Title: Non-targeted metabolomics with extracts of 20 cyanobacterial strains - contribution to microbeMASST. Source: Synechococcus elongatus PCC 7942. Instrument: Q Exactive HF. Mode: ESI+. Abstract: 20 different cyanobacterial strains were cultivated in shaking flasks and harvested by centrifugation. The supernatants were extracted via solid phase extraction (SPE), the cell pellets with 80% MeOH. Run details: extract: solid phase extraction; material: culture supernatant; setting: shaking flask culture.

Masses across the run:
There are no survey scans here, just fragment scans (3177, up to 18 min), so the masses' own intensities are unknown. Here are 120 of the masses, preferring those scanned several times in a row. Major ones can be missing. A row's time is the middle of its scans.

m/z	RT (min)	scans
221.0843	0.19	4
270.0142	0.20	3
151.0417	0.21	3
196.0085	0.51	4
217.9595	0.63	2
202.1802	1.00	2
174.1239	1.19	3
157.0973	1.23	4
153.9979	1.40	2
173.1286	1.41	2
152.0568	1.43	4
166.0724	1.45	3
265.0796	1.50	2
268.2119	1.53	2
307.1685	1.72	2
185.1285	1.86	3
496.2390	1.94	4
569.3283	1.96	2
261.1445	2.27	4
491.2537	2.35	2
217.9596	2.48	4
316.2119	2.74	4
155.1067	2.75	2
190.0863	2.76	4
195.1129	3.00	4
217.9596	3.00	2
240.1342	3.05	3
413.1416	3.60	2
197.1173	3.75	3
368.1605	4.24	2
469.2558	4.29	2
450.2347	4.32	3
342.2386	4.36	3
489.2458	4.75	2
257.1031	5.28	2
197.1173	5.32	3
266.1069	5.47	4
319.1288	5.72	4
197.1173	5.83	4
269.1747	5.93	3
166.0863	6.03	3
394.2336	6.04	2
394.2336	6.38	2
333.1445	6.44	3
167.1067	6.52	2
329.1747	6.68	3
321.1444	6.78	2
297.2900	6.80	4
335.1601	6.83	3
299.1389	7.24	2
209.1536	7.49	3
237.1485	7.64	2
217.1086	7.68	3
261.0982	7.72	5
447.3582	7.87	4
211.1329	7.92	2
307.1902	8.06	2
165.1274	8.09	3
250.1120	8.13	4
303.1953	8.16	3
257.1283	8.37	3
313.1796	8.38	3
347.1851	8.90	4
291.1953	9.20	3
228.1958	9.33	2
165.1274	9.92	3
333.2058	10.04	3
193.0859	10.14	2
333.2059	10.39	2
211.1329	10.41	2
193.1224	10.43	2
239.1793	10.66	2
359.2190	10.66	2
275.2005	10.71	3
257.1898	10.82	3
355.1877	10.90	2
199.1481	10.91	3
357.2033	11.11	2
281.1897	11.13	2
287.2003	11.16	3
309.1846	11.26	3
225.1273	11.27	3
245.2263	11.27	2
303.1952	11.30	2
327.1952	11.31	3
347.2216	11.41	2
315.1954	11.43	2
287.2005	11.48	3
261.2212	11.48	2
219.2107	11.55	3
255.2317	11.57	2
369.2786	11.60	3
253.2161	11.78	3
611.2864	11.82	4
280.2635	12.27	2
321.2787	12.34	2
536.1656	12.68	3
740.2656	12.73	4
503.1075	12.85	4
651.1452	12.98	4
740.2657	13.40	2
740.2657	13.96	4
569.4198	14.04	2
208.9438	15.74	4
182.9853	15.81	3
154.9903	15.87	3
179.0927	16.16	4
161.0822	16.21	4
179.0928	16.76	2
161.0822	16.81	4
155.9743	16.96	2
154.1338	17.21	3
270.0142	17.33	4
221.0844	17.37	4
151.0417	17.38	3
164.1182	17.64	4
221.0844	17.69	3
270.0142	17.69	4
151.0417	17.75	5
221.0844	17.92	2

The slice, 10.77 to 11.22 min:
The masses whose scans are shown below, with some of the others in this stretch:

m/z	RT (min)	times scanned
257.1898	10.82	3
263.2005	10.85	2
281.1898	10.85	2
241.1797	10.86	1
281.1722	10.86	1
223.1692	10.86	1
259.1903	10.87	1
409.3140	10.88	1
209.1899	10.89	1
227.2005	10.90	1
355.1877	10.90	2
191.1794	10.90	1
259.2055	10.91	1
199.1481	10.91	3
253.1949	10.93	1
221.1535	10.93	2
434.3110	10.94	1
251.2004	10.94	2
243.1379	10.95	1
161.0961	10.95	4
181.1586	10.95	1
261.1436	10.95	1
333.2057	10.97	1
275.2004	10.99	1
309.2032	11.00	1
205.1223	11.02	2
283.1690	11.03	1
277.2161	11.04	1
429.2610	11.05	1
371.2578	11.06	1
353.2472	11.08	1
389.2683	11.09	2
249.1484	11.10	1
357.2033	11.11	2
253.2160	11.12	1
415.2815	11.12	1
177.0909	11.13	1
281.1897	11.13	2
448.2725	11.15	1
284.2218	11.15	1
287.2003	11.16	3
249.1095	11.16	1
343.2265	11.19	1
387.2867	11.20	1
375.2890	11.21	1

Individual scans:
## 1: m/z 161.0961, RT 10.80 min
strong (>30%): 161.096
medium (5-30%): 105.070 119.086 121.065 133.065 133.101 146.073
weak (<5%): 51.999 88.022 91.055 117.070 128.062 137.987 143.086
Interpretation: Ion formula C11H13O+; adduct and structure open.
Fragment ions:
161.096 = precursor
146.073 = C10H10O+•
143.086 = C11H11+ (loss of H2O)
133.101 = C10H13+ (loss of CO)
133.065 = C9H9O+ (loss of C2H4)
121.065 = C8H9O+ (loss of C3H4)
119.086 = C9H11+ (loss of C2H2O)
117.070 = C9H9+ (loss of C2H4O)
105.070 = C8H9+ (loss of C3H4O)
91.055 = C7H7+ (loss of C4H6O)

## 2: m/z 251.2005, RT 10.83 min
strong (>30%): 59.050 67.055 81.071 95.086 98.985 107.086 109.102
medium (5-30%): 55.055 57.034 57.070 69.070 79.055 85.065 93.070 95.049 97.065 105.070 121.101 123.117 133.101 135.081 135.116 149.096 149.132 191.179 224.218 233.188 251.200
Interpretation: Ion formula C16H27O2+; adduct and structure open. Class: Fatty Acyls.
Fragment ions:
251.200 = precursor
191.179 = C14H23+ (loss of C2H4O2)
149.132 = C11H17+
149.096 = C10H13O+
135.116 = C10H15+
135.081 = C9H11O+
133.101 = C10H13+
123.117 = C9H15+
121.101 = C9H13+
109.102 = C8H13+
107.086 = C8H11+
105.070 = C8H9+
97.065 = C6H9O+
95.086 = C7H11+
95.049 = C6H7O+
93.070 = C7H9+
85.065 = C5H9O+
81.071 = C6H9+
79.055 = C6H7+
69.070 = C5H9+
67.055 = C5H7+
59.050 = C3H7O+
57.070 = C4H9+
57.034 = C3H5O+
55.055 = C4H7+

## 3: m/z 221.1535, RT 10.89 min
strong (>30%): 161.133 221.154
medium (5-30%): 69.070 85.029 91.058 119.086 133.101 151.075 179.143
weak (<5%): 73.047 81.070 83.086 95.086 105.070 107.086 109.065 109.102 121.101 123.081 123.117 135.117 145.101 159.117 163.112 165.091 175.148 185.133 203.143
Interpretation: Ion formula C14H21O2+; adduct and structure open.
Fragment ions:
221.154 = precursor
203.143 = C14H19O+ (loss of H2O)
185.133 = C14H17+ (loss of 2 H2O)
179.143 = C12H19O+ (loss of C2H2O)
175.148 = C13H19+ (loss of CH2O2)
165.091 = C10H13O2+ (loss of C4H8)
163.112 = C11H15O+ (loss of C3H6O)
161.133 = C12H17+ (loss of C2H4O2)
159.117 = C12H15+ (loss of C2H6O2)
151.075 = C9H11O2+ (loss of C5H10)
145.101 = C11H13+ (loss of C3H8O2)
135.117 = C10H15+ (loss of C4H6O2)
133.101 = C10H13+ (loss of C4H8O2)
123.117 = C9H15+ (loss of C5H6O2)
123.081 = C8H11O+ (loss of C6H10O)
121.101 = C9H13+
119.086 = C9H11+
109.102 = C8H13+
109.065 = C7H9O+
107.086 = C8H11+
105.070 = C8H9+
95.086 = C7H11+
85.029 = C4H5O2+
83.086 = C6H11+
81.070 = C6H9+
69.070 = C5H9+

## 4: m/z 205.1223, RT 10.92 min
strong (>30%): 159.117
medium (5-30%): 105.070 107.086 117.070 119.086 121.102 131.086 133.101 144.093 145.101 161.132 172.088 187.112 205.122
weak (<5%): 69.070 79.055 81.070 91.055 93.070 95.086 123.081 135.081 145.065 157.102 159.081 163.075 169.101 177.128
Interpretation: Ion formula C13H17O2+; adduct and structure open.
Fragment ions:
205.122 = precursor
187.112 = C13H15O+ (loss of H2O)
177.128 = C12H17O+ (loss of CO)
161.132 = C12H17+ (loss of CO2)
159.117 = C12H15+ (loss of CH2O2)
159.081 = C11H11O+ (loss of C2H6O)
145.101 = C11H13+ (loss of C2H4O2)
144.093 = C11H12+•
133.101 = C10H13+ (loss of C3H4O2)
131.086 = C10H11+ (loss of C3H6O2)
121.102 = C9H13+ (loss of C4H4O2)
119.086 = C9H11+ (loss of C4H6O2)
117.070 = C9H9+ (loss of C4H8O2)
107.086 = C8H11+ (loss of C5H6O2)
105.070 = C8H9+
93.070 = C7H9+
69.070 = C5H9+

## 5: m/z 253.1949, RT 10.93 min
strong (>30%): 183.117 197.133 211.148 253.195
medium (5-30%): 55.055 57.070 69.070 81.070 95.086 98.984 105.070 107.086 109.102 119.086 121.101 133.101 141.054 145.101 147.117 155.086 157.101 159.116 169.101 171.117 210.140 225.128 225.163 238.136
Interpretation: Ion formula C19H25+; adduct and structure open.
Fragment ions:
253.195 = precursor
211.148 = C16H19+ (loss of C3H6)
210.140 = C16H18+•
197.133 = C15H17+ (loss of C4H8)
183.117 = C14H15+ (loss of C5H10)
171.117 = C13H15+ (loss of C6H10)
169.101 = C13H13+ (loss of C6H12)
159.116 = C12H15+ (loss of C7H10)
157.101 = C12H13+ (loss of C7H12)
155.086 = C12H11+ (loss of C7H14)
147.117 = C11H15+
145.101 = C11H13+
133.101 = C10H13+
121.101 = C9H13+
119.086 = C9H11+
109.102 = C8H13+
107.086 = C8H11+
105.070 = C8H9+
95.086 = C7H11+
81.070 = C6H9+
69.070 = C5H9+
57.070 = C4H9+
55.055 = C4H7+

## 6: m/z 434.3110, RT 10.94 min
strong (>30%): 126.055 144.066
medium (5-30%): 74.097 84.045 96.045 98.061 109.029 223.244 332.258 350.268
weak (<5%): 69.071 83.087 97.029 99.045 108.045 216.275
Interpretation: C22H44NO7+; most likely C22H43NO7 as [M+H]+. No structure assigned. Class: Organooxygen compounds.
Chance of each structure for C22H43NO7 [M+H]+:
CCCCCCCCCCCCCC(O)CC(=O)NC1C(O)OC(CO)C(O)C1O (in silico) (8%)
CCCCCCCCCCCCCC(O)CC(=O)NC(C=O)C(O)C(O)C(O)CO (in silico) (7%)
other (85%)
Fragment ions:
144.066 = C6H10NO3+
126.055 = C6H8NO2+
109.029 = C6H5O2+
108.045 = C6H6NO+
99.045 = C5H7O2+
98.061 = C5H8NO+
96.045 = C5H6NO+
84.045 = C4H6NO+
83.087 = C6H11+
74.097 = C4H12N+

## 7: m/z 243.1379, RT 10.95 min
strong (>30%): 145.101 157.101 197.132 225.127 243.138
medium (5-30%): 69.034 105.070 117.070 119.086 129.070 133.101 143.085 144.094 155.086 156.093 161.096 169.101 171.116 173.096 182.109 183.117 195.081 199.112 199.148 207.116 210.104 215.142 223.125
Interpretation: Ion formula C16H19O2+; adduct and structure open.
Fragment ions:
243.138 = precursor
225.127 = C16H17O+ (loss of H2O)
210.104 = C15H14O+•
199.148 = C15H19+ (loss of CO2)
199.112 = C14H15O+ (loss of C2H4O)
197.132 = C15H17+ (loss of CH2O2)
195.081 = C14H11O+
183.117 = C14H15+ (loss of C2H4O2)
182.109 = C14H14+•
173.096 = C12H13O+ (loss of C4H6O)
169.101 = C13H13+ (loss of C3H6O2)
161.096 = C11H13O+ (loss of C5H6O)
157.101 = C12H13+ (loss of C4H6O2)
156.093 = C12H12+•
155.086 = C12H11+ (loss of C4H8O2)
145.101 = C11H13+ (loss of C5H6O2)
143.085 = C11H11+
133.101 = C10H13+
129.070 = C10H9+
119.086 = C9H11+
117.070 = C9H9+
105.070 = C8H9+
69.034 = C4H5O+

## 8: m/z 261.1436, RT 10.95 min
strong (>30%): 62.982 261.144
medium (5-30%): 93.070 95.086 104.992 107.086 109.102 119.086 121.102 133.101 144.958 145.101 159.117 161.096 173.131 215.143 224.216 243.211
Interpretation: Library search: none. Formula: undetermined. By mass alone: 159.117 C12H15+, 145.101 C11H13+, 121.102 C9H13+, 119.086 C9H11+, 109.102 C8H13+, 107.086 C8H11+, 95.086 C7H11+, 93.070 C7H9+.

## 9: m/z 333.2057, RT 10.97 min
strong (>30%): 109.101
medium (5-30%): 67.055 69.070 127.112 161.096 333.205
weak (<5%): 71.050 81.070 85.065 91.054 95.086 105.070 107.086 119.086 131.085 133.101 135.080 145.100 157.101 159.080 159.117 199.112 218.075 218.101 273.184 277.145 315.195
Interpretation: Ion formula C20H29O4+; adduct and structure open.
Fragment ions:
333.205 = precursor
161.096 = C11H13O+
127.112 = C8H15O+
109.101 = C8H13+
71.050 = C4H7O+
69.070 = C5H9+
67.055 = C5H7+

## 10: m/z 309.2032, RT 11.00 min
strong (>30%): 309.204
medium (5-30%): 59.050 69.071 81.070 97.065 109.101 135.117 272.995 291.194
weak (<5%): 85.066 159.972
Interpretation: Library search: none. Formula: undetermined. Losses from the precursor: H2O to 291.194. By mass alone: 109.101 C8H13+, 97.065 C6H9O+, 81.070 C6H9+.

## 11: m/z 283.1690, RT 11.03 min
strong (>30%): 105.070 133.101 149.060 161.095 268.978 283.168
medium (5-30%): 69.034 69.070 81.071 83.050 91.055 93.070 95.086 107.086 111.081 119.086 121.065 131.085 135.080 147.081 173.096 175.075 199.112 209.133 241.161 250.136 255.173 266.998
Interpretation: Ion formula probably C19H23O2+.
Fragment ions:
283.168 = precursor
209.133 = C16H17+ (loss of C3H6O2)
199.112 = C14H15O+ (loss of C5H8O)
175.075 = C11H11O2+
173.096 = C12H13O+
149.060 = C9H9O2+
147.081 = C10H11O+
135.080 = C9H11O+
133.101 = C10H13+
131.085 = C10H11+
121.065 = C8H9O+
119.086 = C9H11+
111.081 = C7H11O+
107.086 = C8H11+
105.070 = C8H9+
95.086 = C7H11+
93.070 = C7H9+
91.055 = C7H7+
83.050 = C5H7O+
81.071 = C6H9+
69.070 = C5H9+
69.034 = C4H5O+

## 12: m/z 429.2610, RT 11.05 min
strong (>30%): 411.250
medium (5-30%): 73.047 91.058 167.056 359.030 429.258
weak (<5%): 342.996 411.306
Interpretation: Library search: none. Formula candidates: C19H42O8P+, score 0.72. Top candidate: [M+H]+ of C19H41O8P. Losses from the precursor: H2O to 411.250.

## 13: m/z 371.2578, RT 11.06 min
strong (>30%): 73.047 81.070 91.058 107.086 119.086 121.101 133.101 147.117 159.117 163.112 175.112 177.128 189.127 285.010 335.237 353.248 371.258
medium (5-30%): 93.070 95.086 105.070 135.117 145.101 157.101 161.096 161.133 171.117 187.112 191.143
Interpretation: Ion formula C24H35O3+; adduct and structure open. Class: Steroids and steroid derivatives.
Fragment ions:
371.258 = precursor
353.248 = C24H33O2+ (loss of H2O)
335.237 = C24H31O+ (loss of 2 H2O)
191.143 = C13H19O+
189.127 = C13H17O+
187.112 = C13H15O+
177.128 = C12H17O+
175.112 = C12H15O+
171.117 = C13H15+
163.112 = C11H15O+
161.133 = C12H17+
161.096 = C11H13O+
159.117 = C12H15+
157.101 = C12H13+
147.117 = C11H15+
145.101 = C11H13+
135.117 = C10H15+
133.101 = C10H13+
121.101 = C9H13+
119.086 = C9H11+
107.086 = C8H11+
105.070 = C8H9+
95.086 = C7H11+
93.070 = C7H9+
81.070 = C6H9+

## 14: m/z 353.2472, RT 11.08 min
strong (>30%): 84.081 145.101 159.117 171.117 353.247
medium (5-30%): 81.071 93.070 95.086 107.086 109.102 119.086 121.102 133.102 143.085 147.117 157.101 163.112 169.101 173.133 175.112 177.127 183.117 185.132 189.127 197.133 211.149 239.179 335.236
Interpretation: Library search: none. Formula: undetermined. By mass alone: 173.133 C13H17+, 171.117 C13H15+, 169.101 C13H13+, 163.112 C11H15O+, 159.117 C12H15+, 157.101 C12H13+, 147.117 C11H15+, 145.101 C11H13+, 143.085 C11H11+, 133.102 C10H13+, 121.102 C9H13+, 119.086 C9H11+, 109.102 C8H13+, 107.086 C8H11+, 95.086 C7H11+, 93.070 C7H9+, 84.081 C5H10N+. Commonly read as 84.081 (lysine or pipecolate immonium), though other structures fit.

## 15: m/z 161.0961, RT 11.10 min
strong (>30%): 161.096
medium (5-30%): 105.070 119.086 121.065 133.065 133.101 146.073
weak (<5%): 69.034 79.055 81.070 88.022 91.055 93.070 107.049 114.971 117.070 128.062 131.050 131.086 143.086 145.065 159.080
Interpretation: Ion formula C11H13O+; adduct and structure open.
Fragment ions:
161.096 = precursor
146.073 = C10H10O+•
143.086 = C11H11+ (loss of H2O)
133.101 = C10H13+ (loss of CO)
133.065 = C9H9O+ (loss of C2H4)
131.086 = C10H11+ (loss of CH2O)
121.065 = C8H9O+ (loss of C3H4)
119.086 = C9H11+ (loss of C2H2O)
107.049 = C7H7O+ (loss of C4H6)
105.070 = C8H9+ (loss of C3H4O)
93.070 = C7H9+ (loss of C4H4O)
91.055 = C7H7+ (loss of C4H6O)
81.070 = C6H9+ (loss of C5H4O)
69.034 = C4H5O+ (loss of C7H8)

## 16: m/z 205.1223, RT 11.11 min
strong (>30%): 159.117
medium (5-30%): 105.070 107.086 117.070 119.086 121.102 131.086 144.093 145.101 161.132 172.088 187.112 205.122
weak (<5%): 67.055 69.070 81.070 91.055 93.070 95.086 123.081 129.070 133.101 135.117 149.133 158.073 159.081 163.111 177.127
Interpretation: Ion formula C13H17O2+; adduct and structure open. Possibly formed in the source.
Fragment ions:
205.122 = precursor
187.112 = C13H15O+ (loss of H2O)
177.127 = C12H17O+ (loss of CO)
161.132 = C12H17+ (loss of CO2)
159.117 = C12H15+ (loss of CH2O2)
145.101 = C11H13+ (loss of C2H4O2)
144.093 = C11H12+•
133.101 = C10H13+ (loss of C3H4O2)
131.086 = C10H11+ (loss of C3H6O2)
121.102 = C9H13+ (loss of C4H4O2)
119.086 = C9H11+ (loss of C4H6O2)
117.070 = C9H9+ (loss of C4H8O2)
107.086 = C8H11+ (loss of C5H6O2)
105.070 = C8H9+

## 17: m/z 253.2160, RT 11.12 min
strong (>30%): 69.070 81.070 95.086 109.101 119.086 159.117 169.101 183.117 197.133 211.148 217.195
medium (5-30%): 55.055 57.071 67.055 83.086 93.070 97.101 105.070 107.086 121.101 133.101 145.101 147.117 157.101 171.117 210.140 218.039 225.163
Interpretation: Ion formula C16H29O2+; adduct and structure open. A better scan would help confirm this.

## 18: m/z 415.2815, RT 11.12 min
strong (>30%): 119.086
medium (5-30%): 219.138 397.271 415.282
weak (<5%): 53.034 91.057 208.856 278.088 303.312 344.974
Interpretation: Ion formula probably C24H40NaO4+. Another ion of the same compound would help confirm this.
Fragment ions:
415.282 = precursor
397.271 = C24H38NaO3+ (loss of H2O)
219.138 = C14H19O2+
119.086 = C9H11+

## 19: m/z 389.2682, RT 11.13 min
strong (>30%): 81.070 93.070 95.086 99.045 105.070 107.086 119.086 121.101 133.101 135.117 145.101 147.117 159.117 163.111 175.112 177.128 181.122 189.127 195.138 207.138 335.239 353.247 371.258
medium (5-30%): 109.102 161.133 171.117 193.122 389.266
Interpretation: Ion formula C24H37O4+; adduct and structure open. Class: Steroids and steroid derivatives.
Fragment ions:
389.266 = precursor
371.258 = C24H35O3+ (loss of H2O)
335.239 = C24H31O+ (loss of 3 H2O)
207.138 = C13H19O2+
195.138 = C12H19O2+
193.122 = C12H17O2+
189.127 = C13H17O+
181.122 = C11H17O2+
177.128 = C12H17O+
175.112 = C12H15O+
171.117 = C13H15+
163.111 = C11H15O+
161.133 = C12H17+
159.117 = C12H15+
147.117 = C11H15+
145.101 = C11H13+
135.117 = C10H15+
133.101 = C10H13+
121.101 = C9H13+
119.086 = C9H11+
109.102 = C8H13+
107.086 = C8H11+
105.070 = C8H9+
99.045 = C5H7O2+
95.086 = C7H11+
93.070 = C7H9+
81.070 = C6H9+

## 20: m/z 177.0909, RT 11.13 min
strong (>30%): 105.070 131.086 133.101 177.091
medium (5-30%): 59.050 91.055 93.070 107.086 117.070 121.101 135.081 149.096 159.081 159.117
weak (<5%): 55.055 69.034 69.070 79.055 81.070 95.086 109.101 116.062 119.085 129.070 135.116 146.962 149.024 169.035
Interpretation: Ion formula C11H13O2+; adduct and structure open.
Fragment ions:
177.091 = precursor
159.081 = C11H11O+ (loss of H2O)
149.096 = C10H13O+ (loss of CO)
135.081 = C9H11O+ (loss of C2H2O)
133.101 = C10H13+ (loss of CO2)
131.086 = C10H11+ (loss of CH2O2)
121.101 = C9H13+ (loss of C2O2)
117.070 = C9H9+ (loss of C2H4O2)
107.086 = C8H11+ (loss of C3H2O2)
105.070 = C8H9+ (loss of C3H4O2)
95.086 = C7H11+ (loss of C4H2O2)
93.070 = C7H9+ (loss of C4H4O2)
91.055 = C7H7+ (loss of C4H6O2)
79.055 = C6H7+ (loss of C5H6O2)
69.034 = C4H5O+
59.050 = C3H7O+

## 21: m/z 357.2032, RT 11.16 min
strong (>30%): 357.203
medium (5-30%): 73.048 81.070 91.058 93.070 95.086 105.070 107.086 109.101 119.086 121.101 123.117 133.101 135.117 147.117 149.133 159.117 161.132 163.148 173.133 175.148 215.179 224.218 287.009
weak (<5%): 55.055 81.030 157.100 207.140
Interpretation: Ion formula probably C20H30NaO4+. The call may need more than this one scan.
Fragment ions:
357.203 = precursor
215.179 = C16H23+
175.148 = C13H19+
173.133 = C13H17+
163.148 = C12H19+
161.132 = C12H17+
159.117 = C12H15+
149.133 = C11H17+
147.117 = C11H15+
135.117 = C10H15+
133.101 = C10H13+
123.117 = C9H15+
121.101 = C9H13+
119.086 = C9H11+
109.101 = C8H13+
107.086 = C8H11+
105.070 = C8H9+
95.086 = C7H11+
93.070 = C7H9+
81.070 = C6H9+
55.055 = C4H7+

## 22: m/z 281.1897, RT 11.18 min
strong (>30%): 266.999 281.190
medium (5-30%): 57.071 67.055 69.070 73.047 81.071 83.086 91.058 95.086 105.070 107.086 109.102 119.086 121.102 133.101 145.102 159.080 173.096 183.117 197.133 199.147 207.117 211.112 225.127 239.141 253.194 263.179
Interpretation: Ion formula C20H25O+; adduct and structure open.
Fragment ions:
281.190 = precursor
225.127 = C16H17O+ (loss of C4H8)
211.112 = C15H15O+ (loss of C5H10)
207.117 = C16H15+ (loss of C4H10O)
197.133 = C15H17+ (loss of C5H8O)
183.117 = C14H15+ (loss of C6H10O)
173.096 = C12H13O+
159.080 = C11H11O+
145.102 = C11H13+
133.101 = C10H13+
121.102 = C9H13+
119.086 = C9H11+
109.102 = C8H13+
107.086 = C8H11+
105.070 = C8H9+
95.086 = C7H11+
83.086 = C6H11+
81.071 = C6H9+
69.070 = C5H9+
67.055 = C5H7+
57.071 = C4H9+

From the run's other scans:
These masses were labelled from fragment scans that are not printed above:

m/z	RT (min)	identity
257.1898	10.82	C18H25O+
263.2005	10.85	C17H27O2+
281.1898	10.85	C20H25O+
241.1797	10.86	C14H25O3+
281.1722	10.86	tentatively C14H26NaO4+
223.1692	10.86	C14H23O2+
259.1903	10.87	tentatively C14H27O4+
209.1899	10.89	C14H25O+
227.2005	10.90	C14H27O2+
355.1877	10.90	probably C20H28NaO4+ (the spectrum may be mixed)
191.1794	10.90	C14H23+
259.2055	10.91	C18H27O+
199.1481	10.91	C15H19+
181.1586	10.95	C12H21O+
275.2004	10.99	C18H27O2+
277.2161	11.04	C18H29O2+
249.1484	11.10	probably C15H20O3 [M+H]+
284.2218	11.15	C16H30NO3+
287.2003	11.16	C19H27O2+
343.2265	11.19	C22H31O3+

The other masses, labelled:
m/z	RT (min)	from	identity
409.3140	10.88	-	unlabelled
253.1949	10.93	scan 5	C19H25+
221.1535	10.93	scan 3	C14H21O2+
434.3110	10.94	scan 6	probably C22H43NO7 [M+H]+
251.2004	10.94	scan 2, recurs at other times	C16H27O2+ (perhaps background, or a peak's tail)
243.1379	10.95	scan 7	C16H19O2+
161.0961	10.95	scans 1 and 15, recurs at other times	C11H13O+ (perhaps background, or a peak's tail)
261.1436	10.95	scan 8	unlabelled
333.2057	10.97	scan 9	C20H29O4+
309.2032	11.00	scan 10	unlabelled
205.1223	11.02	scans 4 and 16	C13H17O2+
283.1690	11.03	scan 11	tentatively C19H23O2+
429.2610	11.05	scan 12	unlabelled
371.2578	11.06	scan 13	C24H35O3+
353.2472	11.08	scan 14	unlabelled
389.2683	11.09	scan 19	C24H37O4+
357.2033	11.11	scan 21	tentatively C20H30NaO4+
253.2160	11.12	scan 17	probably C16H29O2+
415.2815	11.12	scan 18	tentatively C24H40NaO4+
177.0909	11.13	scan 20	C11H13O2+
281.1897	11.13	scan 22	C20H25O+
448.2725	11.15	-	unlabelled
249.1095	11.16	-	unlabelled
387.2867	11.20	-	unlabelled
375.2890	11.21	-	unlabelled